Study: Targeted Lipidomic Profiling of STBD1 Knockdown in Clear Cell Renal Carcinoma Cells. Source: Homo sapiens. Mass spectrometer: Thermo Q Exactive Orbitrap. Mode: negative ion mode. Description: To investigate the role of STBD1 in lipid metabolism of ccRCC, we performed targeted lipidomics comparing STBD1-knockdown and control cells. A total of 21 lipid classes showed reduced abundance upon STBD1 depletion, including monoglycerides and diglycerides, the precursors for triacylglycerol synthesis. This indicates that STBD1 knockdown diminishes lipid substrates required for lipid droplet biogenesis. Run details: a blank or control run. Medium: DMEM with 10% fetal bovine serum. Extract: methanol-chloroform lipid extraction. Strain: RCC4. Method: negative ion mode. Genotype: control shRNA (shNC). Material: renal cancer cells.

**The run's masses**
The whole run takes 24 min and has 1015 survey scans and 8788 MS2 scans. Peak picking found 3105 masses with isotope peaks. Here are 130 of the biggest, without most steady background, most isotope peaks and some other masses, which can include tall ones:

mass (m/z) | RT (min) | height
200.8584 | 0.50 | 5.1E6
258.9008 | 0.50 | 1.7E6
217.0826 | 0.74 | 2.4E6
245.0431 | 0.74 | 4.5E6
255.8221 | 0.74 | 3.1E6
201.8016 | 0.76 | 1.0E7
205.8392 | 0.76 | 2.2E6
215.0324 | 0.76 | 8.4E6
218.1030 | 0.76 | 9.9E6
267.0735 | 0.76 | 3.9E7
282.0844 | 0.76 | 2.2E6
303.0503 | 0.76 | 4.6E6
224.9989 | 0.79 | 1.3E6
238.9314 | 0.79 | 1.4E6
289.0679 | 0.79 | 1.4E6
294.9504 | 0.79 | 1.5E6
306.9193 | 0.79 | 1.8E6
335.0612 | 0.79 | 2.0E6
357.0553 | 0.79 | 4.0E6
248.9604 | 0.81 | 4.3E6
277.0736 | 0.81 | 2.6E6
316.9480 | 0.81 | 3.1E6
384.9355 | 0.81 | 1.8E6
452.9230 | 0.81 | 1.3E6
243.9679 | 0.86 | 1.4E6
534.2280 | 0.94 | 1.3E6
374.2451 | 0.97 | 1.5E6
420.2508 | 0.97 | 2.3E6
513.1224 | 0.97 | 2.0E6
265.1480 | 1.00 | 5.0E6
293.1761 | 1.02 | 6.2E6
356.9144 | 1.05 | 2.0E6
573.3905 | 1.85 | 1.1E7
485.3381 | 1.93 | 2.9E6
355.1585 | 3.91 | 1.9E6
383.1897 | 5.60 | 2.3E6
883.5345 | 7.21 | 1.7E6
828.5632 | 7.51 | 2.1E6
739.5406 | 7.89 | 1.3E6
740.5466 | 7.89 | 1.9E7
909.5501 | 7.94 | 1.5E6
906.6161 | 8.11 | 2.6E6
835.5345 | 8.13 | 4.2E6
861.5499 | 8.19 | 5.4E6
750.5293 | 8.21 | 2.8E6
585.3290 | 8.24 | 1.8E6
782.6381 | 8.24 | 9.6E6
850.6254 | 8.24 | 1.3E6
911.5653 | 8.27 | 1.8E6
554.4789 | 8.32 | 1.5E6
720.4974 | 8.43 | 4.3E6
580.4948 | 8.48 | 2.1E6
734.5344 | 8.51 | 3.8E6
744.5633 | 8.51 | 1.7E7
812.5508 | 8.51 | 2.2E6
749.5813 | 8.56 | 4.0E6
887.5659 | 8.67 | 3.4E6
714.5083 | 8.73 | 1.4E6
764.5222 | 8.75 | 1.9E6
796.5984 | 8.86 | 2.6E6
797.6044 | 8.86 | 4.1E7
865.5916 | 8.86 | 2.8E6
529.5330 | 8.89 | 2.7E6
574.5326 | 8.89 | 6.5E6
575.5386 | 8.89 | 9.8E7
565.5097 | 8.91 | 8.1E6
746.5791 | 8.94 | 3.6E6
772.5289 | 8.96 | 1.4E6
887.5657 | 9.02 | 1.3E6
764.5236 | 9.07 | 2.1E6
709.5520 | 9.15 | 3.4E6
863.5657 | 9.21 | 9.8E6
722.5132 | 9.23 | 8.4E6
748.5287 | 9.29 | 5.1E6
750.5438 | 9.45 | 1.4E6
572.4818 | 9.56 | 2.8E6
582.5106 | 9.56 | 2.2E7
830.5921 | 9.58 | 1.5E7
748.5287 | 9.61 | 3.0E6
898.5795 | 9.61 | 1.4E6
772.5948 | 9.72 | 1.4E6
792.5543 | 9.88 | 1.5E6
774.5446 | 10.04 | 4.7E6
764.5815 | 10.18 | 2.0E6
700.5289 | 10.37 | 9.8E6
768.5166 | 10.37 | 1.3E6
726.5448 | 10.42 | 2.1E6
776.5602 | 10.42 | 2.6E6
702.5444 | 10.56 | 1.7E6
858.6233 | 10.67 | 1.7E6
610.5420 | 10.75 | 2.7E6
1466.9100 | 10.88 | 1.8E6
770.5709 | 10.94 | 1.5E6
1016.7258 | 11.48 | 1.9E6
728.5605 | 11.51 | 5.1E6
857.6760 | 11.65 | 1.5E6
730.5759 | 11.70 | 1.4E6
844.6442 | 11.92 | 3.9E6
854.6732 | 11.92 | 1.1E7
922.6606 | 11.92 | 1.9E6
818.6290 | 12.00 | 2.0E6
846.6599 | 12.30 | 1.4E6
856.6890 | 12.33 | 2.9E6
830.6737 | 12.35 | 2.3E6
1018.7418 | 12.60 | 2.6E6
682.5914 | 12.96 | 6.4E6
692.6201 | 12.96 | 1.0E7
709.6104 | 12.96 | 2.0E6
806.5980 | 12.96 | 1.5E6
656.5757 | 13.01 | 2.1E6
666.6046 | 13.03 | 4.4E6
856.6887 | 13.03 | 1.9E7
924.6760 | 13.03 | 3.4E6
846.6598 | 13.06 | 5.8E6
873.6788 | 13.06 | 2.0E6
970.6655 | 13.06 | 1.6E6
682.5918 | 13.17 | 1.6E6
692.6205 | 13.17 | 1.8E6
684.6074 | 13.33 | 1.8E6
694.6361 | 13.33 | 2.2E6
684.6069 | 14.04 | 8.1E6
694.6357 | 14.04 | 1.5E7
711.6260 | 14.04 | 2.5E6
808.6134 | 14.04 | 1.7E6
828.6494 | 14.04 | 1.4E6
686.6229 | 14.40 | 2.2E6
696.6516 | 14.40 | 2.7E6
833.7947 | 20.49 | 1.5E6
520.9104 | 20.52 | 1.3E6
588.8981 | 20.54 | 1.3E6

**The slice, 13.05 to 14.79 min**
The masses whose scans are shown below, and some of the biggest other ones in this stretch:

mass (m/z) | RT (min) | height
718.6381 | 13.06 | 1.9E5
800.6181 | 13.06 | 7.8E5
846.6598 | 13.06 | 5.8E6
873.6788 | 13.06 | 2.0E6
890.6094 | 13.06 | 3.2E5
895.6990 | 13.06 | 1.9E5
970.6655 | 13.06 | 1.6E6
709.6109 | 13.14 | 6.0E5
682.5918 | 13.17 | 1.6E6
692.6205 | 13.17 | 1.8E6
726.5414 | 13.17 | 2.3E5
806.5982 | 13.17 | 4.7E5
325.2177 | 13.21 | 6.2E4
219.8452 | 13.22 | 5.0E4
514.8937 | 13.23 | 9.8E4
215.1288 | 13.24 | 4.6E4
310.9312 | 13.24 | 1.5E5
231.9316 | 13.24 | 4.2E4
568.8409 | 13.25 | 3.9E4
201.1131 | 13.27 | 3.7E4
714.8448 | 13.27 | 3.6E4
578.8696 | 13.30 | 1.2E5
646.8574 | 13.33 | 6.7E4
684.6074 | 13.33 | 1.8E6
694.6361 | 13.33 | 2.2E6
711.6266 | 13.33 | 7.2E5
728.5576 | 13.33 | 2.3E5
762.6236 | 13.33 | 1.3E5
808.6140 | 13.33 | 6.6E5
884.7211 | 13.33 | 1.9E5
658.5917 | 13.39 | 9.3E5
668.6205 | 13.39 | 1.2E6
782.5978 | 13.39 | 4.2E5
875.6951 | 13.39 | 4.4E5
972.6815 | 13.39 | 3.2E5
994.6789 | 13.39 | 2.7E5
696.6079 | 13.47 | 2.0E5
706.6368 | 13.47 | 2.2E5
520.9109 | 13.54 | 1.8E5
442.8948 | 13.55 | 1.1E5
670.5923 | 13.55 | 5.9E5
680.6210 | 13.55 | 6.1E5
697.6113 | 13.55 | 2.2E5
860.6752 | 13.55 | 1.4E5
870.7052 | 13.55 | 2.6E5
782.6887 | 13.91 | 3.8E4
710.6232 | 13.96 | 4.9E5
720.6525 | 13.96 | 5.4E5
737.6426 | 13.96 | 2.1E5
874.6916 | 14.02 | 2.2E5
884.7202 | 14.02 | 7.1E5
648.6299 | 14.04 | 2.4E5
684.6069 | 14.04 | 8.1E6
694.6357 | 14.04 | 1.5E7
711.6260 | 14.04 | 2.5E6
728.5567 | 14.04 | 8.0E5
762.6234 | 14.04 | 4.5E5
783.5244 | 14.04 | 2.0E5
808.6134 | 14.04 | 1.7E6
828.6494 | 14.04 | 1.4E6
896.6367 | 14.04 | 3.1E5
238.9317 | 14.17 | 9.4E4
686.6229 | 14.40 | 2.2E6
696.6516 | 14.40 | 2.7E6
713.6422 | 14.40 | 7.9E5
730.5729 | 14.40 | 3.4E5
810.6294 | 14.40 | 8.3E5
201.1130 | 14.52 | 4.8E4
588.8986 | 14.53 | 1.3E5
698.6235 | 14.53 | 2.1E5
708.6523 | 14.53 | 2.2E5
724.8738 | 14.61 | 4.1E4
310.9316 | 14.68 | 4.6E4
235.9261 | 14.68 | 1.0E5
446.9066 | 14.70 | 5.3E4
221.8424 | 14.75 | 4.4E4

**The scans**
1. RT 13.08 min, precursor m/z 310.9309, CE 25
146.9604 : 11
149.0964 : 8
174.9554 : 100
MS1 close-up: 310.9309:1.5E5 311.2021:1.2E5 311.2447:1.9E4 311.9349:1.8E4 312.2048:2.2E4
Reads as inorganic or metal-containing ion. (p = 0.80)

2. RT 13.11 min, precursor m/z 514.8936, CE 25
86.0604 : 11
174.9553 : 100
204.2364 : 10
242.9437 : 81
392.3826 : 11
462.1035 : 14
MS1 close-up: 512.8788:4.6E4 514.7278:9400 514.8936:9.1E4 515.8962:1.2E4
Reads as inorganic or metal-containing ion. A better scan would help confirm this. (p = 0.78)

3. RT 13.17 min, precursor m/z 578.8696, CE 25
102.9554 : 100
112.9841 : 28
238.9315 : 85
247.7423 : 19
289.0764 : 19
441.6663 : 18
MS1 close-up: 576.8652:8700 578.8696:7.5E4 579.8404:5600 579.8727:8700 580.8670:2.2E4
Reads as salt cluster ion (C8H8O16ClNa8-). A better scan would help confirm this. (p = 0.72)

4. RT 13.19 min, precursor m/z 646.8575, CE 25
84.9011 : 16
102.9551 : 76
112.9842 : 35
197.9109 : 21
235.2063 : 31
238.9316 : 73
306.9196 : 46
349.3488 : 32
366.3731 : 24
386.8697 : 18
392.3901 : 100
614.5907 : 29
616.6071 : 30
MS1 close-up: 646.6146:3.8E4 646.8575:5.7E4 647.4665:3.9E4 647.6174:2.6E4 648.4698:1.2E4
Reads as inorganic or metal-containing ion. A better scan would help confirm this. (p = 0.78)

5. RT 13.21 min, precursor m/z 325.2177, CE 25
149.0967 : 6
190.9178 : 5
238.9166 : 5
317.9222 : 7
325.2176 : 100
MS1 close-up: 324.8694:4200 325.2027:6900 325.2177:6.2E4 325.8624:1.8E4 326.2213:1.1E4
The ion is C22H29O2-. A better scan would help confirm this.

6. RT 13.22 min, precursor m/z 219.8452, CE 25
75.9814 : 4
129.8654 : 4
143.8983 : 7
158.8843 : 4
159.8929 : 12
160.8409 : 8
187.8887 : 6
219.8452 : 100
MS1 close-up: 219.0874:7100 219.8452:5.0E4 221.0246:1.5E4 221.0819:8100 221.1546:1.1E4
Reads as inorganic or metal-containing ion. (p = 0.80)

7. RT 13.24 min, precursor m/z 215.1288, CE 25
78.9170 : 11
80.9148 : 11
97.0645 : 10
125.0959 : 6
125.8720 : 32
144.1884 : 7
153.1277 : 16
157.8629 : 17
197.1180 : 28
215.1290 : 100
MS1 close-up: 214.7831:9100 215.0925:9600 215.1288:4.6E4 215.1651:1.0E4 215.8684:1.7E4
Ion C11H19O4-, likely [M-H]- of C11H20O4; structure open.

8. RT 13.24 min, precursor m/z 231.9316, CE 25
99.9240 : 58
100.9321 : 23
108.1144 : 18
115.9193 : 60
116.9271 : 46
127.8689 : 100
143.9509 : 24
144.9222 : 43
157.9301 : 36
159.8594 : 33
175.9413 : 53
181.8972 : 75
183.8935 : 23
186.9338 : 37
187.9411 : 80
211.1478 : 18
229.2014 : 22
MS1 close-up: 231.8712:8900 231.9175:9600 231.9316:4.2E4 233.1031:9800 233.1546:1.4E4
Reads as inorganic or metal-containing ion. (p = 0.80)

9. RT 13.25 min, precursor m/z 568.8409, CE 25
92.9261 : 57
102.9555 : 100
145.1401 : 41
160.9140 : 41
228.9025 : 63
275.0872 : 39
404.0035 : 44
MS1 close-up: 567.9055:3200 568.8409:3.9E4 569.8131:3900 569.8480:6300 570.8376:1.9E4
Reads as inorganic or metal-containing ion. (p = 0.65)

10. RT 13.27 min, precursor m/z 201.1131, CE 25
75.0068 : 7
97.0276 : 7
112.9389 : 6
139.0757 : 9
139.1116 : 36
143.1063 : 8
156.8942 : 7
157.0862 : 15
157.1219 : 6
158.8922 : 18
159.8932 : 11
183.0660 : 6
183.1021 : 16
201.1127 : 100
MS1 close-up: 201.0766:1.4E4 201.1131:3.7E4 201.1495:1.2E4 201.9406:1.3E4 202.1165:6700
Best ion formula, uncertain: C10H17O4-. This spectrum alone may not be enough to confirm it. The spectrum may be mixed.

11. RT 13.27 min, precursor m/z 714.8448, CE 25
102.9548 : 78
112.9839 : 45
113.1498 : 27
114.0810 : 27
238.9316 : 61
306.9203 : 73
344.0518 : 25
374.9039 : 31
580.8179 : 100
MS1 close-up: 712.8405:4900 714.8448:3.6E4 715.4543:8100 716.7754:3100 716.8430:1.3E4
Reads as salt cluster ion (C10H10O20ClNa10-). A better scan would help confirm this. (p = 0.76)

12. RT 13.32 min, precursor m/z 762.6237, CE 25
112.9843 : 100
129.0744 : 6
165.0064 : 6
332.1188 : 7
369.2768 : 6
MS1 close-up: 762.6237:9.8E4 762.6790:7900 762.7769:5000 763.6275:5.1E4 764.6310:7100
Best ion formula, uncertain: C44H83F3NO5-. This ion alone may not settle the call.

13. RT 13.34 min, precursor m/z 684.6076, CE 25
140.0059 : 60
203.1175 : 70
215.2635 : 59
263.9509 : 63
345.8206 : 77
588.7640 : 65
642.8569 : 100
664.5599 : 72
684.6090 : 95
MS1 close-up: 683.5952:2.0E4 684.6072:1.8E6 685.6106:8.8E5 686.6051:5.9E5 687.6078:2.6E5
Reads as inorganic or metal-containing ion. (p = 0.65)

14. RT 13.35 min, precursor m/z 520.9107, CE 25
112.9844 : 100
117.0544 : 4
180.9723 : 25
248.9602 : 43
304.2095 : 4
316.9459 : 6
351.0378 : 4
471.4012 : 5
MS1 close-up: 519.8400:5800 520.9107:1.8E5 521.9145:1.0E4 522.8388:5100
Reads as inorganic or metal-containing ion. (p = 0.80)

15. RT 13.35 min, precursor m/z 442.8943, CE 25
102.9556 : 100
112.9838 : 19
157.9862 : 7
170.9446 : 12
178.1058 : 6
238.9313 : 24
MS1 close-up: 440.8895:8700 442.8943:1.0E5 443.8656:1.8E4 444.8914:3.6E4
Reads as inorganic or metal-containing ion. (p = 0.80)

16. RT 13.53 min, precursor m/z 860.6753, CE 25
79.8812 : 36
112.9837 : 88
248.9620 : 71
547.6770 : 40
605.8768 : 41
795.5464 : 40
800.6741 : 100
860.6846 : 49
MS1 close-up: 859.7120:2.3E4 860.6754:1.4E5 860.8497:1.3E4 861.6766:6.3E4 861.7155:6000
Best ion formula, uncertain: C48H95NO9P-. Much of the strong signal is not assigned to this ion.

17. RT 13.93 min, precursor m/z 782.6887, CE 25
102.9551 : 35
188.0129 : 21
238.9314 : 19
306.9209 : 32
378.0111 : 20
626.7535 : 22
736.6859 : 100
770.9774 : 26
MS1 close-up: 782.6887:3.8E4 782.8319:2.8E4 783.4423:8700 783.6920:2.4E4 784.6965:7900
The ion is C47H92NO7-. Much of the strong signal is not assigned to this ion.

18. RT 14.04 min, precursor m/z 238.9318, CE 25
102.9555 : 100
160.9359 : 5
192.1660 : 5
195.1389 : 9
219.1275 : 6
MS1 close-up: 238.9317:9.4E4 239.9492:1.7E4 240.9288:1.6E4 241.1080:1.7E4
Reads as inorganic or metal-containing ion. (p = 0.65)

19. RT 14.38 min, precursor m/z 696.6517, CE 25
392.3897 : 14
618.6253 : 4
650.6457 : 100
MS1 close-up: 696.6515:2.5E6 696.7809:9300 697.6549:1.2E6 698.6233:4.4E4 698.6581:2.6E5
Assigned product ions: 650.6457 C42H84NO3-, 392.3897 C26H50NO-. Level 3: C42H85NO3 | [M+HCOO]- | Cer 42:0;O2 or isomer.

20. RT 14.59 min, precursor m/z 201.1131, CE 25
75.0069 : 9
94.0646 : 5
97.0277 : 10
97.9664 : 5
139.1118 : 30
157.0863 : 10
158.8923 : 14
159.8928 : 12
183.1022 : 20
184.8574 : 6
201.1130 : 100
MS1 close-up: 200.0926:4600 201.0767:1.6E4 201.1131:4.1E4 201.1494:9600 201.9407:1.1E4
Best ion formula, uncertain: C10H17O4-. A better scan would help confirm this.

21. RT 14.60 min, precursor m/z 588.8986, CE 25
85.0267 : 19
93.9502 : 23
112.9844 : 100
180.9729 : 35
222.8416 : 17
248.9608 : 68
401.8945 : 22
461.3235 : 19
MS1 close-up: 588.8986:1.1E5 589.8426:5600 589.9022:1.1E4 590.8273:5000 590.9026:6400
Reads as inorganic or metal-containing ion. (p = 0.80)

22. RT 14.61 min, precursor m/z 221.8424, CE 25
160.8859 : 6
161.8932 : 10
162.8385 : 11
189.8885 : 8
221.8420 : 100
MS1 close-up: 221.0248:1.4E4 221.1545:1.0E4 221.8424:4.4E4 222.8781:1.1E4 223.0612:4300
Reads as inorganic or metal-containing ion. (p = 0.80)

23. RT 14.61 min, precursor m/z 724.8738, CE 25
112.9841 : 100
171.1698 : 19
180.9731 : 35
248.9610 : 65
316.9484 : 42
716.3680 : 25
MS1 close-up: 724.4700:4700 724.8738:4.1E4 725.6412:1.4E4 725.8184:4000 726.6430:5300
Reads as salt cluster ion (C11H7O18F6Na8-). (p = 0.87)

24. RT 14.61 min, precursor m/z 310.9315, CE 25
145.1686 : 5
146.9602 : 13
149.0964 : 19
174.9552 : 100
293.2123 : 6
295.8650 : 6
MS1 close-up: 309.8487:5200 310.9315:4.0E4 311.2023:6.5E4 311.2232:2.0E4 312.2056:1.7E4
Reads as inorganic or metal-containing ion. (p = 0.80) The spectrum may be mixed.

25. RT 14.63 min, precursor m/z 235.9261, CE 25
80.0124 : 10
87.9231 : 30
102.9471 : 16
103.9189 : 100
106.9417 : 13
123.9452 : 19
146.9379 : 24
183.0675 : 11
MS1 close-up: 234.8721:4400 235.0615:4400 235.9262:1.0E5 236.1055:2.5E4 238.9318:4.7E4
Reads as inorganic or metal-containing ion. (p = 0.80)

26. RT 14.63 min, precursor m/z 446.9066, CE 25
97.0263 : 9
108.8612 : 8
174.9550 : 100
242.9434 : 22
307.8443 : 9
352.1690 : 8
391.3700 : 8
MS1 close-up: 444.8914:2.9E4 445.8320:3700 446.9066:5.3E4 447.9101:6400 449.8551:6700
Reads as inorganic or metal-containing ion. (p = 0.65)

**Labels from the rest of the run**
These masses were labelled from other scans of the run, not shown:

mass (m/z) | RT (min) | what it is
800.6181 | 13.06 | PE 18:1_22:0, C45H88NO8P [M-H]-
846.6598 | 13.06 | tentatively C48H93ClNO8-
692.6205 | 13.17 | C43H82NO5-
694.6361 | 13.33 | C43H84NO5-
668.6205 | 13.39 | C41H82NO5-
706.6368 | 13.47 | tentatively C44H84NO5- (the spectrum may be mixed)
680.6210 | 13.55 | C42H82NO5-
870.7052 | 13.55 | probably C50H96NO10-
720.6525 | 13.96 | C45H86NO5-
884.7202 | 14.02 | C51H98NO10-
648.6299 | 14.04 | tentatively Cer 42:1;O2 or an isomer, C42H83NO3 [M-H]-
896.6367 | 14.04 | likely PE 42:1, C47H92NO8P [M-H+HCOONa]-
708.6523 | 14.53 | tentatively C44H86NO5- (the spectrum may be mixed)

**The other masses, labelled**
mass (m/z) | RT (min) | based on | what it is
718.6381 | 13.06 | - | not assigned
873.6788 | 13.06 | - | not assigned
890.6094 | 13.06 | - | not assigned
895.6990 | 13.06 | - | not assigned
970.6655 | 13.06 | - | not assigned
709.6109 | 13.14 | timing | probably [M+NO3]- of the molecule that gives 692.6205 (C42H81NO3)
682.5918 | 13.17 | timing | probably [M+Cl]- of the molecule that gives 692.6205 (C42H81NO3)
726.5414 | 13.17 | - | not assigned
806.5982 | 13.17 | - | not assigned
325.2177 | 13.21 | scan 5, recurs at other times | probably C22H29O2- (perhaps background, or a peak's tail)
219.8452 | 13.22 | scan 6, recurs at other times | probably an inorganic or metal-containing ion (perhaps background, or a peak's tail)
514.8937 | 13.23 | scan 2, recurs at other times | probably an inorganic or metal-containing ion (perhaps background, or a peak's tail)
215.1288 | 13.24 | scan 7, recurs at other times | probably C11H20O4 [M-H]- (perhaps background, or a peak's tail)
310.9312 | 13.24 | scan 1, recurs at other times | probably an inorganic or metal-containing ion (perhaps background, or a peak's tail)
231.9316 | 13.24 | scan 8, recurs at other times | probably an inorganic or metal-containing ion (perhaps background, or a peak's tail)
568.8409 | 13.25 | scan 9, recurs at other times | probably an inorganic or metal-containing ion (perhaps background, or a peak's tail)
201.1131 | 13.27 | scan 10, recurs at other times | tentatively C10H17O4- (the spectrum may be mixed) (perhaps background, or a peak's tail)
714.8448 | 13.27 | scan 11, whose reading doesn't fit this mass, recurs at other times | not assigned (perhaps background, or a peak's tail)
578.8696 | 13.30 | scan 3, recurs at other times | probably a salt cluster ion (perhaps background, or a peak's tail)
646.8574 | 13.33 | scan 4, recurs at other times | probably an inorganic or metal-containing ion (perhaps background, or a peak's tail)
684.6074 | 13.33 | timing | probably [M+Cl]- of the molecule that gives 694.6361 (C42H83NO3)
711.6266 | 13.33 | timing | probably [M+NO3]- of the molecule that gives 694.6361 (C42H83NO3)
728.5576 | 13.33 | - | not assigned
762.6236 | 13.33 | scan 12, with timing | tentatively C44H83F3NO5-, though it may just be [M+HCOO+HCOONa]- of the molecule that gives 694.6361 (C42H83NO3)
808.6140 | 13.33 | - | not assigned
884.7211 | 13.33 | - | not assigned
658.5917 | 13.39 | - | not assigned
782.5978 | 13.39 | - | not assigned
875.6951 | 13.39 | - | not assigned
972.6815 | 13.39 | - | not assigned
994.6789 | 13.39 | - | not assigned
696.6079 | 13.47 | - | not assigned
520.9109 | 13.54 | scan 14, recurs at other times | probably an inorganic or metal-containing ion (perhaps background, or a peak's tail)
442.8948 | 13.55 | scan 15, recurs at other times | probably an inorganic or metal-containing ion (perhaps background, or a peak's tail)
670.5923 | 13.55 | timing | probably [M+Cl]- of the molecule that gives 680.6210 (C41H81NO3)
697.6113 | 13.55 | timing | probably [M+NO3]- of the molecule that gives 680.6210 (C41H81NO3)
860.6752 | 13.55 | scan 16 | tentatively C48H95NO9P- (the spectrum may be mixed)
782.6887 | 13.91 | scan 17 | probably C47H92NO7- (the spectrum may be mixed)
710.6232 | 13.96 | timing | probably [M+Cl]- of the molecule that gives 720.6525 (C44H85NO3)
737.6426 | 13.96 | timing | probably [M+NO3]- of the molecule that gives 720.6525 (C44H85NO3)
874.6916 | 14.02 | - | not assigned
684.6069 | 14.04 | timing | probably [M+Cl]- of the molecule that gives 648.6299 (tentatively Cer 42:1;O2 or an isomer)
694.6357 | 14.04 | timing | probably [M+HCOO]- of the molecule that gives 648.6299 (tentatively Cer 42:1;O2 or an isomer)
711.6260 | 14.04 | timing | probably [M+NO3]- of the molecule that gives 648.6299 (tentatively Cer 42:1;O2 or an isomer)
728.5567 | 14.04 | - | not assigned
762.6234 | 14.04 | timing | probably [M+CF3COO]- of the molecule that gives 648.6299 (tentatively Cer 42:1;O2 or an isomer)
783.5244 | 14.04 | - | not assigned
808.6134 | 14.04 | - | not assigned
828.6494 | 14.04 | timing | probably [M-H]- of the molecule that gives 896.6367 (likely PE 42:1)
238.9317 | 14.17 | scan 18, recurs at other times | probably an inorganic or metal-containing ion (perhaps background, or a peak's tail)
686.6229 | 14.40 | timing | probably [M+Cl]- of the molecule that gives 696.6516 (tentatively Cer 42:0;O2 or an isomer)
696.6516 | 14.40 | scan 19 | tentatively Cer 42:0;O2 or an isomer, C42H85NO3 [M+HCOO]-
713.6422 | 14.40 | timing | probably [M+NO3]- of the molecule that gives 696.6516 (tentatively Cer 42:0;O2 or an isomer)
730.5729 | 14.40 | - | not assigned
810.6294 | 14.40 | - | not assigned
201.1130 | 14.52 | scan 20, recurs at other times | tentatively C10H17O4- (perhaps background, or a peak's tail)
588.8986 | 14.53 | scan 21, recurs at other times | probably an inorganic or metal-containing ion (perhaps background, or a peak's tail)
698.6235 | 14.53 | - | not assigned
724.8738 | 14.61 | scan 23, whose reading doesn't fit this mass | not assigned
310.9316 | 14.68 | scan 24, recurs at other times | probably an inorganic or metal-containing ion (perhaps background, or a peak's tail)
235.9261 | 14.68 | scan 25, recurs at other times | probably an inorganic or metal-containing ion (perhaps background, or a peak's tail)
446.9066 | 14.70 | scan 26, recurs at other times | probably an inorganic or metal-containing ion (perhaps background, or a peak's tail)
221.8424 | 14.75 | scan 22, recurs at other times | probably an inorganic or metal-containing ion (perhaps background, or a peak's tail)

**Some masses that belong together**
- At 13.17 min, 3 masses probably come from one molecule, C42H81NO3: 692.6205 [M+HCOO]-, 682.5918 [M+Cl]- and 709.6109 [M+NO3]-.
- At 13.33 min, 3 masses probably come from one molecule, C42H83NO3: 694.6361 [M+HCOO]-, 684.6074 [M+Cl]- and 711.6266 [M+NO3]-.
- At 13.55 min, 3 masses probably come from one molecule, C41H81NO3: 680.6210 [M+HCOO]-, 670.5923 [M+Cl]- and 697.6113 [M+NO3]-.
- At 13.96 min, 3 masses probably come from one molecule, C44H85NO3: 720.6525 [M+HCOO]-, 710.6232 [M+Cl]- and 737.6426 [M+NO3]-.
- At 14.04 min, 2 masses probably come from one molecule, likely PE 42:1 (C47H92NO8P): 896.6367 [M-H+HCOONa]- and 828.6494 [M-H]-.
- At 14.04 min, 5 masses probably come from one molecule, tentatively Cer 42:1;O2 or an isomer (C42H83NO3): 648.6299 [M-H]-, 694.6357 [M+HCOO]-, 684.6069 [M+Cl]-, 711.6260 [M+NO3]- and 762.6234 [M+CF3COO]-.
- At 14.40 min, 3 masses probably come from one molecule, tentatively Cer 42:0;O2 or an isomer (C42H85NO3): 696.6516 [M+HCOO]-, 686.6229 [M+Cl]- and 713.6422 [M+NO3]-.